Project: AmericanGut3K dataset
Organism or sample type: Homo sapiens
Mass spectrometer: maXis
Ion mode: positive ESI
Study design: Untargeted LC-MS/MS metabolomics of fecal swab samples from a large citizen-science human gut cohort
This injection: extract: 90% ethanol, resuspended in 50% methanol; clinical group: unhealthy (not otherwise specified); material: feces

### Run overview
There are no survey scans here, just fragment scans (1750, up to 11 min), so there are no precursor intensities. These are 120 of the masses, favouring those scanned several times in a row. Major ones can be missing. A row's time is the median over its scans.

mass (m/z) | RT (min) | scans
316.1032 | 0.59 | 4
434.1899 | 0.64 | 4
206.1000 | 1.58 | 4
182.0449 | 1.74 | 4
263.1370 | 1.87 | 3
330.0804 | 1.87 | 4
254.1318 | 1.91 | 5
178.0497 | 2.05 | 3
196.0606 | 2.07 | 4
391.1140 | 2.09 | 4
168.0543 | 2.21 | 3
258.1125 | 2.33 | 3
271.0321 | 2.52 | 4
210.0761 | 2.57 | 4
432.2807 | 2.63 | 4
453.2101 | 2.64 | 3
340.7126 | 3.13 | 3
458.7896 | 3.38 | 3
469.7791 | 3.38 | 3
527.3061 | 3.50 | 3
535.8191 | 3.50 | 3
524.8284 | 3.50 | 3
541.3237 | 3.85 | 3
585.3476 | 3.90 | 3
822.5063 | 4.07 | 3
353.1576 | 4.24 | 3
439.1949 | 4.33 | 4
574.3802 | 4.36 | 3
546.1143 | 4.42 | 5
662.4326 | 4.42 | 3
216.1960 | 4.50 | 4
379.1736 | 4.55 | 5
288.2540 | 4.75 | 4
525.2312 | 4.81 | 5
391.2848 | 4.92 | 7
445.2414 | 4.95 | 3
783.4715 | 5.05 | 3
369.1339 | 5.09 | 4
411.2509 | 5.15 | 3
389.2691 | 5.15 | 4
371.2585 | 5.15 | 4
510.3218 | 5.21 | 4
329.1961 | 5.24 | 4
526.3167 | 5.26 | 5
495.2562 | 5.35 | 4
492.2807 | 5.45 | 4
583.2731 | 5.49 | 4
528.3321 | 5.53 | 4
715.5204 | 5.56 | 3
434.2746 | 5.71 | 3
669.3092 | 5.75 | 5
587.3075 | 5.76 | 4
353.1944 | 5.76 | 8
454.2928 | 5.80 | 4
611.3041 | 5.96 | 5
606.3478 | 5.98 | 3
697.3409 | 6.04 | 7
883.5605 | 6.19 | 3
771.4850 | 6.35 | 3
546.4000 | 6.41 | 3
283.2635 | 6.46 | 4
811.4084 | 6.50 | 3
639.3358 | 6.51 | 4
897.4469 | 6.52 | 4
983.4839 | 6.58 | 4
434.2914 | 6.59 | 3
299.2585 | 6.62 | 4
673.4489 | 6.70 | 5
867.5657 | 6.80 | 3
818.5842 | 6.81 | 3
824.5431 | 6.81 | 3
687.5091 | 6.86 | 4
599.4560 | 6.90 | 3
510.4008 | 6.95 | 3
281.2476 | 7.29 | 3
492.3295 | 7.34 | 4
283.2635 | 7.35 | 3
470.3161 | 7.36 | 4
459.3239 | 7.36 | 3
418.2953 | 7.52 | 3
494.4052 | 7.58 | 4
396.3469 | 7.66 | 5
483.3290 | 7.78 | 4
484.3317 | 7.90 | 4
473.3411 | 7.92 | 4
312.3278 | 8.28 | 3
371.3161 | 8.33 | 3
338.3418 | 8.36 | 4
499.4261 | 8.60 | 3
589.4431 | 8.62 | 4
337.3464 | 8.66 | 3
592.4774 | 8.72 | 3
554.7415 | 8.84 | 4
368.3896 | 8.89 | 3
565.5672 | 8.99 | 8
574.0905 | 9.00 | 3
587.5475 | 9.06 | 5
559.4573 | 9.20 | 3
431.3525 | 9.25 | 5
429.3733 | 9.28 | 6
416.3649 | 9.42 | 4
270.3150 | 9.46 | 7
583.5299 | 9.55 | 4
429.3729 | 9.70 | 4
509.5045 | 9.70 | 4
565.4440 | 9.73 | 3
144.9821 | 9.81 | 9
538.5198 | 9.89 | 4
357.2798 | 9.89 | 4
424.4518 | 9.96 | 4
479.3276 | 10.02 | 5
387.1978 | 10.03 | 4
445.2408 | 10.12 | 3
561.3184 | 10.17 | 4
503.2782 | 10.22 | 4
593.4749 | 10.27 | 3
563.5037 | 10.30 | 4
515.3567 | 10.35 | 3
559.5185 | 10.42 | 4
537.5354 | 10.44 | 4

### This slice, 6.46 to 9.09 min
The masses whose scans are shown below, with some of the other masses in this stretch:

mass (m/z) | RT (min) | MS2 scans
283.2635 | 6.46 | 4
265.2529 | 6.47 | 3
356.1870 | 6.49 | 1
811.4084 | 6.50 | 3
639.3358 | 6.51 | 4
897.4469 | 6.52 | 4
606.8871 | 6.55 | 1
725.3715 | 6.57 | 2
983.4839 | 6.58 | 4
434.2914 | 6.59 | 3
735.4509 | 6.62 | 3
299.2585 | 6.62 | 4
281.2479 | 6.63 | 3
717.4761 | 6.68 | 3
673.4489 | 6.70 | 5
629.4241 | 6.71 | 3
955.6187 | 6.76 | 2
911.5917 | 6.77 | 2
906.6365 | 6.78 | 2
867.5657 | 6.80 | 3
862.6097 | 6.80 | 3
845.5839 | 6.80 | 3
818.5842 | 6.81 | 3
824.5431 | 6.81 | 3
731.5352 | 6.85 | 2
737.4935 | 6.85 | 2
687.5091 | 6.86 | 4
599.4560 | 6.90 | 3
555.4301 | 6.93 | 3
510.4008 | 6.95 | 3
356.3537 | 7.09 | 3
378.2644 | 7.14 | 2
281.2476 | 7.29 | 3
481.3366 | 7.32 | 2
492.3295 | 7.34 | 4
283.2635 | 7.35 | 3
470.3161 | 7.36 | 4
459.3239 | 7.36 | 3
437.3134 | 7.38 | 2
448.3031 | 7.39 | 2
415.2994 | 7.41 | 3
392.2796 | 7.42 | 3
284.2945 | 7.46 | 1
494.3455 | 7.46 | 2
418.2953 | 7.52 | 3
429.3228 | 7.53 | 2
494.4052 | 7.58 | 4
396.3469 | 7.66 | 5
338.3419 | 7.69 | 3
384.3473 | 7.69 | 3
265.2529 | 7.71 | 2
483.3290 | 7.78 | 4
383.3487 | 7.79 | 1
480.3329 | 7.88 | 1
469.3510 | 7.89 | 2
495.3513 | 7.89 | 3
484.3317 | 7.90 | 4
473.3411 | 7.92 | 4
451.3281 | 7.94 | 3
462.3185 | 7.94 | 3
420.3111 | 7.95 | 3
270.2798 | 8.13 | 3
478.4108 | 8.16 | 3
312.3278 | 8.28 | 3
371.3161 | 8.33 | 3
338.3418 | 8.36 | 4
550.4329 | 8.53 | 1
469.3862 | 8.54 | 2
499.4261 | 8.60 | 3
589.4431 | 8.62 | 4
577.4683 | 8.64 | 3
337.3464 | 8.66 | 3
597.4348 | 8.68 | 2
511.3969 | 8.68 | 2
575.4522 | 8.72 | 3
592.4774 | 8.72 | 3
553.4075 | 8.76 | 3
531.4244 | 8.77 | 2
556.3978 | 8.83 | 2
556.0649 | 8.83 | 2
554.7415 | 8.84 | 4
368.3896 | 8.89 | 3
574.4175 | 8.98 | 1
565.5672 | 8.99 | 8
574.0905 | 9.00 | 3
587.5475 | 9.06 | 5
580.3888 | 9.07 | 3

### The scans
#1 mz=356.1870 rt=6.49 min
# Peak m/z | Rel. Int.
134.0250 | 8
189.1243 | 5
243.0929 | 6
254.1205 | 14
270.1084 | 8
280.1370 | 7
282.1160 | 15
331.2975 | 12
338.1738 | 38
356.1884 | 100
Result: No confident formula. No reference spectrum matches.

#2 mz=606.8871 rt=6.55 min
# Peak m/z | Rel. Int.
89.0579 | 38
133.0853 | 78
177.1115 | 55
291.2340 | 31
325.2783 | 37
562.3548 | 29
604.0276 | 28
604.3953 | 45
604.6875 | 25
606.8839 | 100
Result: No confident formula. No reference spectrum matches.

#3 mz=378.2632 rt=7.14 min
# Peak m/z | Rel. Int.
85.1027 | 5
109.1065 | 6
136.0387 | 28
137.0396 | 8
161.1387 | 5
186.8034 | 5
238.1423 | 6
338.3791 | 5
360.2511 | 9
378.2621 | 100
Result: C22H36NO4+; most likely C22H35NO4 as [M+H]+. No structure assigned.

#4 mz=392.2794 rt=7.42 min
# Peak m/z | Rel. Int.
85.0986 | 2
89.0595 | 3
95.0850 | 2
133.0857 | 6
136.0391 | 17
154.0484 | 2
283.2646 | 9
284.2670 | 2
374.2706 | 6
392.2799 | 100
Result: Tentatively 5-(hexadecanoylamino)-2-hydroxybenzoic acid, CCCCCCCCCCCCCCCC(=O)Nc1ccc(O)c(C(=O)O)c1 or a related isomer (C23H37NO4, [M+H]+). (p = 0.66).
Peaks:
  m/z 95.0850 C7H11+
  m/z 136.0391 C7H6NO2+
  m/z 283.2646 C18H35O2+ (loss of C5H3NO2)
  m/z 374.2706 C23H36NO3+ (loss of H2O)
  m/z 392.2799 C23H38NO4+ precursor

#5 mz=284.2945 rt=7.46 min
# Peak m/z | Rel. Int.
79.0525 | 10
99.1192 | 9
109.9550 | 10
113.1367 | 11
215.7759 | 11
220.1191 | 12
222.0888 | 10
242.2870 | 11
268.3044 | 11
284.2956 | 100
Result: Best ion formula, uncertain: C18H38NO+.

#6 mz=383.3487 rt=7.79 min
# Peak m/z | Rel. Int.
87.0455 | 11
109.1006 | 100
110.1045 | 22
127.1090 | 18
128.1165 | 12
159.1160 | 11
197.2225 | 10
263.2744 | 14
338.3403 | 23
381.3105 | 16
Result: Small ions: 159.1160 C12H15+, 109.1006 C8H13+. No confident formula. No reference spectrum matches.

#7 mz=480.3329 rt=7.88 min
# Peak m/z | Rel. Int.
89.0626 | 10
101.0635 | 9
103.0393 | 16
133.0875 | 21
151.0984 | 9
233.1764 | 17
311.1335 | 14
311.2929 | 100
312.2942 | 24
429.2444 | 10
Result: Best ion formula, uncertain: C27H46NO6+. (p = 0.59).
Peaks:
  m/z 103.0393 C4H7O3+
  m/z 233.1764 C15H23NO+•
  m/z 311.2929 C20H39O2+ (loss of C7H7NO4)

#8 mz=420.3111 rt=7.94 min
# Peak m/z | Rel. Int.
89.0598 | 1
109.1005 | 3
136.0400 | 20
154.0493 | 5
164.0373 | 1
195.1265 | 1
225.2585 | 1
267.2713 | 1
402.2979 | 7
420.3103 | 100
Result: C25H42NO4+; most likely C25H41NO4 as [M+H]+. No structure assigned. (p = 0.85). Likely class: Benzene and substituted derivatives.
Peaks:
  m/z 109.1005 C8H13+
  m/z 136.0400 C7H6NO2+
  m/z 154.0493 C7H8NO3+
  m/z 225.2585 C16H33+ (loss of C9H9NO4)
  m/z 402.2979 C25H40NO3+ (loss of H2O)
  m/z 420.3103 C25H42NO4+ precursor
Ranked candidates for C25H41NO4 [M+H]+:
  4-hydroxy-3-(octadecanoylamino)benzoic acid, CCCCCCCCCCCCCCCCCC(=O)Nc1cc(C(=O)O)ccc1O 0.14
  none of these 0.86

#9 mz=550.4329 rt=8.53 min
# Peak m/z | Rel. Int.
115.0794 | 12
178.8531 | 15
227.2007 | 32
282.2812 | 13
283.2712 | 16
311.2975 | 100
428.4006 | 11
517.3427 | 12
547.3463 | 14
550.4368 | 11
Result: No confident formula. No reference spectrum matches.

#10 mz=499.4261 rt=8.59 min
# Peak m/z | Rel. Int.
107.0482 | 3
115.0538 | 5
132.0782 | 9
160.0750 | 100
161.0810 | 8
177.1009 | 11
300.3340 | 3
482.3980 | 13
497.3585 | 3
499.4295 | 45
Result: Tentatively N-behenoyl-5-hydroxytryptamide, CCCCCCCCCCCCCCCCCCCCCC(=O)NCCc1c[nH]c2ccc(O)cc12 or a related isomer (C32H54N2O2, [M+H]+). (p = 0.69). Likely class: Indoles and derivatives. A better scan would help confirm this.
Peaks:
  m/z 115.0538 C9H7+
  m/z 160.0750 C10H10NO+
  m/z 482.3980 C32H52NO2+ (loss of NH3)
  m/z 499.4295 C32H55N2O2+ precursor
Ranked candidates for C32H54N2O2 [M+H]+:
  N-behenoyl-5-hydroxytryptamide, CCCCCCCCCCCCCCCCCCCCCC(=O)NCCc1c[nH]c2ccc(O)cc12 0.46
  CCCCCCCCCCCCCCCCCCCCCC(=O)NCCc1c[nH]c2cc(O)ccc12 (in silico) 0.03
  none of these 0.51

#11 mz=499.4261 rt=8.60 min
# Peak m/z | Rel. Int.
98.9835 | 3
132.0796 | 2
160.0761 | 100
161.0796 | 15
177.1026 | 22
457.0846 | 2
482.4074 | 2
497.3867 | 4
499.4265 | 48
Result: Tentatively N-behenoyl-5-hydroxytryptamide, CCCCCCCCCCCCCCCCCCCCCC(=O)NCCc1c[nH]c2ccc(O)cc12 or a related isomer (C32H54N2O2, [M+H]+). (p = 0.69). Likely class: Indoles and derivatives. A better scan would help confirm this.
Peaks:
  m/z 160.0761 C10H10NO+
  m/z 177.1026 C10H13N2O+
  m/z 499.4265 C32H55N2O2+ precursor
Ranked candidates for C32H54N2O2 [M+H]+:
  N-behenoyl-5-hydroxytryptamide, CCCCCCCCCCCCCCCCCCCCCC(=O)NCCc1c[nH]c2ccc(O)cc12 0.39
  none of these 0.61

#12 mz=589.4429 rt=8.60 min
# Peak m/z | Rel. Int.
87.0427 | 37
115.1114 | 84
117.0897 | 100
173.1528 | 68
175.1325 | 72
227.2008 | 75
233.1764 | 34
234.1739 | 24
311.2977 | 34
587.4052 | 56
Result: Best ion formula, uncertain: C36H61O6+. A better scan would help confirm this.

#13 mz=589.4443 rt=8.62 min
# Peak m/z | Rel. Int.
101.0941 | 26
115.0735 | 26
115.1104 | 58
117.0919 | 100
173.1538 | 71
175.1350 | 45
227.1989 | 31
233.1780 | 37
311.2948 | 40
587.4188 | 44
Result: Best ion formula, uncertain: C36H61O6+. A better scan would help confirm this.

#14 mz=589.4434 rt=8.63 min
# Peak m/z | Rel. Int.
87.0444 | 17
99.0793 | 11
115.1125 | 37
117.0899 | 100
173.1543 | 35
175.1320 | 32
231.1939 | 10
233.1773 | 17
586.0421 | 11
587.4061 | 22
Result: Best ion formula, uncertain: C36H61O6+. A better scan would help confirm this. (p = 0.76).
Peaks:
  m/z 87.0444 C4H7O2+
  m/z 115.1125 C7H15O+
  m/z 117.0899 C6H13O2+
  m/z 173.1543 C10H21O2+
  m/z 175.1320 C9H19O3+
  m/z 231.1939 C13H27O3+

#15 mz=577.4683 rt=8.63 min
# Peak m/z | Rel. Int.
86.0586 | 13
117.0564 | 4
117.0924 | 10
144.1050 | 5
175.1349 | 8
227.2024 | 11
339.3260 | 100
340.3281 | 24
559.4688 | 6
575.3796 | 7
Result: Best ion formula, uncertain: C32H65O8+. A better scan would help confirm this. (p = 0.81).
Peaks:
  m/z 339.3260 C22H43O2+
Ranked candidates for C32H64O8 [M+H]+:
  CCCCCCCCCCCCCCCCCC(=O)OCCCCOCCOCCOCCOCCOCCO 0.10
  CCCCCCCCC=CCCCCCCCCOCCOCCOCCOCCOCCOCCOCCO 0.03
  none of these 0.87

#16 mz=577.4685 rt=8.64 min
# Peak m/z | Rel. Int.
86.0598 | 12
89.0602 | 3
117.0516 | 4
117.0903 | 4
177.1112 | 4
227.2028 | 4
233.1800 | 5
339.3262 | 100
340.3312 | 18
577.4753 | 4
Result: C32H65O8+; most likely C32H64O8 as [M+H]+. No structure assigned. (p = 0.88).
Peaks:
  m/z 117.0903 C6H13O2+
  m/z 339.3262 C22H43O2+
Ranked candidates for C32H64O8 [M+H]+:
  CCCCCCCCCCCCCCCCCC(=O)OCCCCOCCOCCOCCOCCOCCO 0.11
  CCCCCCCCCCCCCCCCCCCC(=O)OCCOCCOCCOCCOCCOCCO (in silico) 0.10
  none of these 0.79

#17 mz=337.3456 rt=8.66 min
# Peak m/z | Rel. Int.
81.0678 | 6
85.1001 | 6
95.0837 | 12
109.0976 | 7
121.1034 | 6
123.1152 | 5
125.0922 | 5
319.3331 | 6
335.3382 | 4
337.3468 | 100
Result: Composition C23H45O+; not identified further. A better scan would help confirm this.

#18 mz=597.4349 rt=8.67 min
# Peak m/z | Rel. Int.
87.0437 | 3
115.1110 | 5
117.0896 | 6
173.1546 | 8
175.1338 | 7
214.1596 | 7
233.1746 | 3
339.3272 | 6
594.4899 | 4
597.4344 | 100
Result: Best ion formula, uncertain: C32H62NaO8+. This ion alone may not settle the call.

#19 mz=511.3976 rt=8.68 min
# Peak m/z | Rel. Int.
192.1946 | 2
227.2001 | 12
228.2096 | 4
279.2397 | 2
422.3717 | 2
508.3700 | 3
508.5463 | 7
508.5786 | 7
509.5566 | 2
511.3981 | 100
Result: Best ion formula, uncertain: C28H56NaO6+. A better scan would help confirm this.

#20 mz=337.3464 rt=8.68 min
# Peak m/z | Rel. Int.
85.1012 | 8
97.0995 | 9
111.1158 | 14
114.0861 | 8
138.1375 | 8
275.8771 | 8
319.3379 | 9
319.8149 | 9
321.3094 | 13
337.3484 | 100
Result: Best ion formula, uncertain: C23H45O+.

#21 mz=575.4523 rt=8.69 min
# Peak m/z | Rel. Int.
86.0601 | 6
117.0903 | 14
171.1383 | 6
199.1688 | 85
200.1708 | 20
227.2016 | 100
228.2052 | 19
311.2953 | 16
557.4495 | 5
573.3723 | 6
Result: Tentatively CCCCCCCCCCCC(=O)OCCOCCOCCOCCOCCOC(=O)CCCCCCCCC or a related isomer (C32H62O8, [M+H]+). (p = 0.67).
Peaks:
  m/z 117.0903 C6H13O2+
  m/z 171.1383 C10H19O2+
  m/z 199.1688 C12H23O2+
  m/z 227.2016 C14H27O2+
  m/z 311.2953 C20H39O2+

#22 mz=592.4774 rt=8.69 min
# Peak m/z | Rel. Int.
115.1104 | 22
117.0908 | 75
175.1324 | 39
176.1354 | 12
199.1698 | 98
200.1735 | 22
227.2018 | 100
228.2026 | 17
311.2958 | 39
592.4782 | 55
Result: Comes out with scan 21, and the two masses fit one molecule, C32H62O8, as [M+H]+ there and [M+NH4]+ here. That would make the ion C32H66NO8+.
Peaks:
  m/z 117.0908 C6H13O2+
  m/z 175.1324 C9H19O3+
  m/z 199.1698 C12H23O2+
  m/z 227.2018 C14H27O2+
  m/z 311.2958 C20H39O2+
  m/z 592.4782 C32H66NO8+ precursor

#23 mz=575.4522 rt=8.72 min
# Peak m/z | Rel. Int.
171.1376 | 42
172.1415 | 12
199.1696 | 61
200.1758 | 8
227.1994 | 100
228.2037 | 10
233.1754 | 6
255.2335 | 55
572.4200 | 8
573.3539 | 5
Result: Tentatively CCCCCCCCCCCC(=O)OCCOCCOCCOCCOCCOC(=O)CCCCCCCCC or a related isomer (C32H62O8, [M+H]+). (p = 0.68). Likely class: Glycerolipids.
Peaks:
  m/z 171.1376 C10H19O2+
  m/z 199.1696 C12H23O2+
  m/z 227.1994 C14H27O2+
  m/z 233.1754 C12H25O4+

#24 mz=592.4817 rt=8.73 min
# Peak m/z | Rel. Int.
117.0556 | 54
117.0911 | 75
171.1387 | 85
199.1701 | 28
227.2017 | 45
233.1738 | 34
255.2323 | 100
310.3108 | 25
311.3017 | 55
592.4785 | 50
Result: Appears at about the same time as scan 21, and the two masses fit one molecule, C32H62O8, as [M+H]+ there and [M+NH4]+ here. The ion is then C32H66NO8+.
Peaks:
  m/z 117.0911 C6H13O2+
  m/z 171.1387 C10H19O2+
  m/z 199.1701 C12H23O2+
  m/z 227.2017 C14H27O2+
  m/z 233.1738 C12H25O4+
  m/z 255.2323 C16H31O2+
  m/z 310.3108 C20H40NO+
  m/z 592.4785 C32H66NO8+ precursor

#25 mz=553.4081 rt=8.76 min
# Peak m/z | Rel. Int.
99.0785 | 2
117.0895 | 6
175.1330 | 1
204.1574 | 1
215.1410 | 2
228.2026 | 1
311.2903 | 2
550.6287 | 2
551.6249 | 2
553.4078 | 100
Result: Best ion formula, uncertain: C30H58NaO7+. This ion alone may not settle the call.

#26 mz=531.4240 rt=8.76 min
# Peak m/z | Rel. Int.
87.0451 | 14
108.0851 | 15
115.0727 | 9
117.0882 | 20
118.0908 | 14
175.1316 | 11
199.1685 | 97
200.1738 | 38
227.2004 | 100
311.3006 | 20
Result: Composition C30H59O7+; not identified further. A better scan would help confirm this. (p = 0.94).
Peaks:
  m/z 199.1685 C12H23O2+
  m/z 227.2004 C14H27O2+

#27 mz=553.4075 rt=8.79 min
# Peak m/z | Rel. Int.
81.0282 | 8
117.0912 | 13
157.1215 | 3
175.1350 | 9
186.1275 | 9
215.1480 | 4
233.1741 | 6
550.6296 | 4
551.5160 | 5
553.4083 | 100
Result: Composition C30H58NaO7+; not identified further. This ion alone may not settle the call.

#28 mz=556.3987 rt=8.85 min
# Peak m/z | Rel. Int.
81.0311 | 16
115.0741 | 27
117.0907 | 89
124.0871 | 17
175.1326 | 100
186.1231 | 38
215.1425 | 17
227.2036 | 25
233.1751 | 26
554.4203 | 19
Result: Best ion formula, uncertain: C34H54NO5+. A better scan would help confirm this. (p = 0.79).
Peaks:
  m/z 117.0907 C6H13O2+
  m/z 175.1326 C9H19O3+
  m/z 215.1425 C15H19O+
  m/z 233.1751 C12H25O4+

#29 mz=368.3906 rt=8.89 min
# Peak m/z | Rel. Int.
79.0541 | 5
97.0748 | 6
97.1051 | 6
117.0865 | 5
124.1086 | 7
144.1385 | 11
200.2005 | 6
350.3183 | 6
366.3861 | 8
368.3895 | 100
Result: Composition C24H50NO+; not identified further. A better scan would help confirm this.

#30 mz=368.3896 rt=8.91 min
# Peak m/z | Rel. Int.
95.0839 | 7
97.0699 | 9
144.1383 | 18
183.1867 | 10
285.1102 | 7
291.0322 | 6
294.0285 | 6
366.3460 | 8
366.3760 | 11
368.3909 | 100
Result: Best ion formula, uncertain: C24H50NO+. A better scan would help confirm this.

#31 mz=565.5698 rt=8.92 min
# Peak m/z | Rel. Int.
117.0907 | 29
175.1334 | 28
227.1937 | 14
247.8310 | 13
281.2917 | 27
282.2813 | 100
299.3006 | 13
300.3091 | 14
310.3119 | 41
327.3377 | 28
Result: Composition C36H73N2O2+; not identified further. A better scan would help confirm this.

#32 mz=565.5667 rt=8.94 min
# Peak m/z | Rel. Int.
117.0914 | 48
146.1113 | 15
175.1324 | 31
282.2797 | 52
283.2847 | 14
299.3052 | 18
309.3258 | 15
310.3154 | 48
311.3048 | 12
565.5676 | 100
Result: [M+H]+ of C36H72N2O2; probably N-[2-(hexadecanoylamino)ethyl]octadecanamide, CCCCCCCCCCCCCCCCCC(=O)NCCNC(=O)CCCCCCCCCCCCCCC or a near isomer.

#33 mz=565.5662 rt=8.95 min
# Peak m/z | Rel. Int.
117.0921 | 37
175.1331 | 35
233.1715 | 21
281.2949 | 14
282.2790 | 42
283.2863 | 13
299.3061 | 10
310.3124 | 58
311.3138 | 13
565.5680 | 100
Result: Composition C36H73N2O2+; not identified further.

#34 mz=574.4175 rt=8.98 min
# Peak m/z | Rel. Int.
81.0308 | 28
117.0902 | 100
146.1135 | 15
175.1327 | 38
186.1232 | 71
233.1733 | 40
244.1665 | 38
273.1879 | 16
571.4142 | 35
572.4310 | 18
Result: No confident formula. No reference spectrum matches.

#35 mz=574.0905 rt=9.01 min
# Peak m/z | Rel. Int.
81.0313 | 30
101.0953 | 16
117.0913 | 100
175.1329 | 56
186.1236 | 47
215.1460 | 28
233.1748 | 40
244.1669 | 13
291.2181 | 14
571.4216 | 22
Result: Small ions: 117.0913 C6H13O2+. No confident formula. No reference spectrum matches.

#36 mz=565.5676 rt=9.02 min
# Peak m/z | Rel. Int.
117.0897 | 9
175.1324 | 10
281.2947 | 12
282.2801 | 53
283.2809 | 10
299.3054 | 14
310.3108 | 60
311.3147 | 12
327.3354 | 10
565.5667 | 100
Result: [M+H]+ of C36H72N2O2; probably N-[2-(hexadecanoylamino)ethyl]octadecanamide, CCCCCCCCCCCCCCCCCC(=O)NCCNC(=O)CCCCCCCCCCCCCCC or a near isomer. (p = 0.72).
Peaks:
  m/z 281.2947 C18H37N2+
  m/z 282.2801 C18H36NO+
  m/z 299.3054 C18H39N2O+
  m/z 310.3108 C20H40NO+
  m/z 327.3354 C20H43N2O+
  m/z 565.5667 C36H73N2O2+ precursor

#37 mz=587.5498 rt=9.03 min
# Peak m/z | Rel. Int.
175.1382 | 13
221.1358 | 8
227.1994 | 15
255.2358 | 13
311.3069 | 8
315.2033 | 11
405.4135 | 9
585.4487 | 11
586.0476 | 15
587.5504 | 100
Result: Appears at about the same time as scan 32, and the two masses fit one molecule, C36H72N2O2, as [M+H]+ there and [M+Na]+ here. So this ion is probably C36H72N2NaO2+.

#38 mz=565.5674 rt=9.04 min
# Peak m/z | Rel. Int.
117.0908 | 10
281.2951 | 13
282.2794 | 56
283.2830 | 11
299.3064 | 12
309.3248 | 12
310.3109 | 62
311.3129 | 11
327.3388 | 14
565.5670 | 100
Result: [M+H]+ of C36H72N2O2; probably N-[2-(hexadecanoylamino)ethyl]octadecanamide, CCCCCCCCCCCCCCCCCC(=O)NCCNC(=O)CCCCCCCCCCCCCCC or a near isomer. (p = 0.72).
Peaks:
  m/z 117.0908 C6H13O2+
  m/z 281.2951 C18H37N2+
  m/z 282.2794 C18H36NO+
  m/z 299.3064 C18H39N2O+
  m/z 309.3248 C20H41N2+
  m/z 310.3109 C20H40NO+
  m/z 327.3388 C20H43N2O+
  m/z 565.5670 C36H73N2O2+ precursor

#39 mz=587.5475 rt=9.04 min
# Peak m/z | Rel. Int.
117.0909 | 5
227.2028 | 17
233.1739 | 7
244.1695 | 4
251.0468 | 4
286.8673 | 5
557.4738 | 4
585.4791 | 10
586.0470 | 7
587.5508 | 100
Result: Appears at about the same time as scan 32, and the two masses fit one molecule, C36H72N2O2, as [M+H]+ there and [M+Na]+ here. The ion is then C36H72N2NaO2+.

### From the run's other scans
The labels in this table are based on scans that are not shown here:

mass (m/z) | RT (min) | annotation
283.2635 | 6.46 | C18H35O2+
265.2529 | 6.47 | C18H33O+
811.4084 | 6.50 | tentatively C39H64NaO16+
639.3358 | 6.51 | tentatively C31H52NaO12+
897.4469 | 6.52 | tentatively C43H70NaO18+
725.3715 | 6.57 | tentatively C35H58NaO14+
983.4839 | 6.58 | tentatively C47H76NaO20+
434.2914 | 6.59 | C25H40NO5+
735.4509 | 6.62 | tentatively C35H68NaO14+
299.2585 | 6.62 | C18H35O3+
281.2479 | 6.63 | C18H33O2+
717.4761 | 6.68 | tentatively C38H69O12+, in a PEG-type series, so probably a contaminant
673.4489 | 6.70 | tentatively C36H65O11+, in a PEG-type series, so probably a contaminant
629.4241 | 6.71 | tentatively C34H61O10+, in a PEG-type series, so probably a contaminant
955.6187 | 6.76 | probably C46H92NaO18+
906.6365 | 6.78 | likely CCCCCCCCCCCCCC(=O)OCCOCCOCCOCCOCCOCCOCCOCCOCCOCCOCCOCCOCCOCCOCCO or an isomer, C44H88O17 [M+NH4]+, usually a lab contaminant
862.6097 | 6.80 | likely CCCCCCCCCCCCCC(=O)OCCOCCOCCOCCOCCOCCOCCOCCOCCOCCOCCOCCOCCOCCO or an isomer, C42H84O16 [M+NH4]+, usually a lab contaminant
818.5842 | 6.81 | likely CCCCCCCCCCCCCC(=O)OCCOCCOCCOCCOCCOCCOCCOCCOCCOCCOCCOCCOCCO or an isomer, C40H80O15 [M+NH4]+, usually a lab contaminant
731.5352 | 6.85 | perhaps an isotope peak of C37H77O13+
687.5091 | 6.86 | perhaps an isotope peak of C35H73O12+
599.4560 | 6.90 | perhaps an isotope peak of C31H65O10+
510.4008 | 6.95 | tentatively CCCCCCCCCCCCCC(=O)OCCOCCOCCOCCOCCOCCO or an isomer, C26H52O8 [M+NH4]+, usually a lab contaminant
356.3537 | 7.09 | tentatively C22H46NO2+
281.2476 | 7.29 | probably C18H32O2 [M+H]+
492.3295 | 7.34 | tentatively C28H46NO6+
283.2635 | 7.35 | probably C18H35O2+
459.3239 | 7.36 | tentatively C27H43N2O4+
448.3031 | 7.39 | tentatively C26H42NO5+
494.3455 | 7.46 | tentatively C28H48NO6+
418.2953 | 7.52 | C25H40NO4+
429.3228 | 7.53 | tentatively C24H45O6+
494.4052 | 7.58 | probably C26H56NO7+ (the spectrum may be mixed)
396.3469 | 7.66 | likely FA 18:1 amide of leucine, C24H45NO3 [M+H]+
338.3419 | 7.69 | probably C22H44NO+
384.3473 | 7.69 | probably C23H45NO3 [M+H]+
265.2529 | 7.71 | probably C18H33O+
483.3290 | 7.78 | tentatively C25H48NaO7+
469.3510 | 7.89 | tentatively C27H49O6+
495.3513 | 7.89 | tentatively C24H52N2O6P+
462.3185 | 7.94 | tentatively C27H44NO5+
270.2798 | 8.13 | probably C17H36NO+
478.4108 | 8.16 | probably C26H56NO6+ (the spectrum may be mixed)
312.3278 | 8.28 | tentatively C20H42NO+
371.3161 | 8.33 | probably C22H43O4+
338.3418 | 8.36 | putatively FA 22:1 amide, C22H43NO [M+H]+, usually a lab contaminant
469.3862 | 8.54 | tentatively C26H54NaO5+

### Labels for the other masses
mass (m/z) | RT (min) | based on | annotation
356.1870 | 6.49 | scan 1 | not assigned
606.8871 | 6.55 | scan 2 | not assigned
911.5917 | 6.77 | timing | probably [M+Na]+ of the molecule that gives 906.6365 (C44H88O17), usually a lab contaminant
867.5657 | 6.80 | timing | probably [M+Na]+ of the molecule that gives 862.6097 (C42H84O16), usually a lab contaminant
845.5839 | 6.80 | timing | probably [M+H]+ of the molecule that gives 862.6097 (C42H84O16), usually a lab contaminant
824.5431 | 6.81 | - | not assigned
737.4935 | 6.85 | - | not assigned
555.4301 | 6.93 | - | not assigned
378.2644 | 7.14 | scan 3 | probably C22H35NO4 [M+H]+
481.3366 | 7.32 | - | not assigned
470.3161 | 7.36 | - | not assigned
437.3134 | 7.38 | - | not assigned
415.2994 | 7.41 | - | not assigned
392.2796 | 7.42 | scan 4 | tentatively 5-(hexadecanoylamino)-2-hydroxybenzoic acid or an isomer, C23H37NO4 [M+H]+
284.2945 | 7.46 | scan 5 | tentatively C18H38NO+
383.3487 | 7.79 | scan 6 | not assigned
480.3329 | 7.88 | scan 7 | tentatively C27H46NO6+
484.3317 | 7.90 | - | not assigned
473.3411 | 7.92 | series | likely an ethoxylated polymer, in a series with steps of C2H4O
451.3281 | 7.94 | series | likely an ethoxylated polymer, in a series with steps of C2H4O
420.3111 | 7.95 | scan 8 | probably C25H41NO4 [M+H]+
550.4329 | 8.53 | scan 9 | not assigned
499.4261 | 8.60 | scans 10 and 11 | tentatively N-behenoyl-5-hydroxytryptamide or an isomer, C32H54N2O2 [M+H]+
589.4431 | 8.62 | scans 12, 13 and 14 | tentatively C36H61O6+
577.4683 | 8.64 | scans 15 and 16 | probably C32H64O8 [M+H]+
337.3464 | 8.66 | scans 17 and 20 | probably C23H45O+
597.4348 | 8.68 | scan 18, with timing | probably [M+Na]+ of the molecule that gives 575.4522 (C32H62O8), usually a lab contaminant
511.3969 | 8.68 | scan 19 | tentatively C28H56NaO6+
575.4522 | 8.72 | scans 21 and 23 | tentatively CCCCCCCCCCCC(=O)OCCOCCOCCOCCOCCOC(=O)CCCCCCCCC or an isomer, C32H62O8 [M+H]+, usually a lab contaminant
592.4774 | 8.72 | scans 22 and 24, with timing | probably [M+NH4]+ of the molecule that gives 575.4522 (C32H62O8), usually a lab contaminant
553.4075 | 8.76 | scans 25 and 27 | tentatively C30H58NaO7+
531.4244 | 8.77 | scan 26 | probably C30H59O7+
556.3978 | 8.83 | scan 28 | tentatively C34H54NO5+
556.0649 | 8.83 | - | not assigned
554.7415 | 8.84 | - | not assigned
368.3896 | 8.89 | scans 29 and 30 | probably C24H50NO+
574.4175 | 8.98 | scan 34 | not assigned
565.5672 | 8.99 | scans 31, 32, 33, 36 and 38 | likely N-[2-(hexadecanoylamino)ethyl]octadecanamide or an isomer, C36H72N2O2 [M+H]+, usually a lab contaminant
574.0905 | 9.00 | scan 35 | not assigned
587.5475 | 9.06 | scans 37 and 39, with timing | probably [M+Na]+ of the molecule that gives 565.5672 (likely N-[2-(hexadecanoylamino)ethyl]octadecanamide or an isomer), usually a lab contaminant
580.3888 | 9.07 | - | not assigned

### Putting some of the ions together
- At 6.78 min, 2 masses probably come from one molecule, likely CCCCCCCCCCCCCC(=O)OCCOCCOCCOCCOCCOCCOCCOCCOCCOCCOCCOCCOCCOCCOCCO or an isomer (C44H88O17), usually a lab contaminant: 906.6365 [M+NH4]+ and 911.5917 [M+Na]+.
- At 6.80 min, 3 masses probably come from one molecule, likely CCCCCCCCCCCCCC(=O)OCCOCCOCCOCCOCCOCCOCCOCCOCCOCCOCCOCCOCCOCCO or an isomer (C42H84O16), usually a lab contaminant: 862.6097 [M+NH4]+, 845.5839 [M+H]+ and 867.5657 [M+Na]+.
- At 8.72 min, 3 masses probably come from one molecule, tentatively CCCCCCCCCCCC(=O)OCCOCCOCCOCCOCCOC(=O)CCCCCCCCC or an isomer (C32H62O8), usually a lab contaminant: 575.4522 [M+H]+, 597.4348 [M+Na]+ and 592.4774 [M+NH4]+.
- At 8.99 min, 2 masses probably come from one molecule, likely N-[2-(hexadecanoylamino)ethyl]octadecanamide or an isomer (C36H72N2O2), usually a lab contaminant: 565.5672 [M+H]+ and 587.5475 [M+Na]+.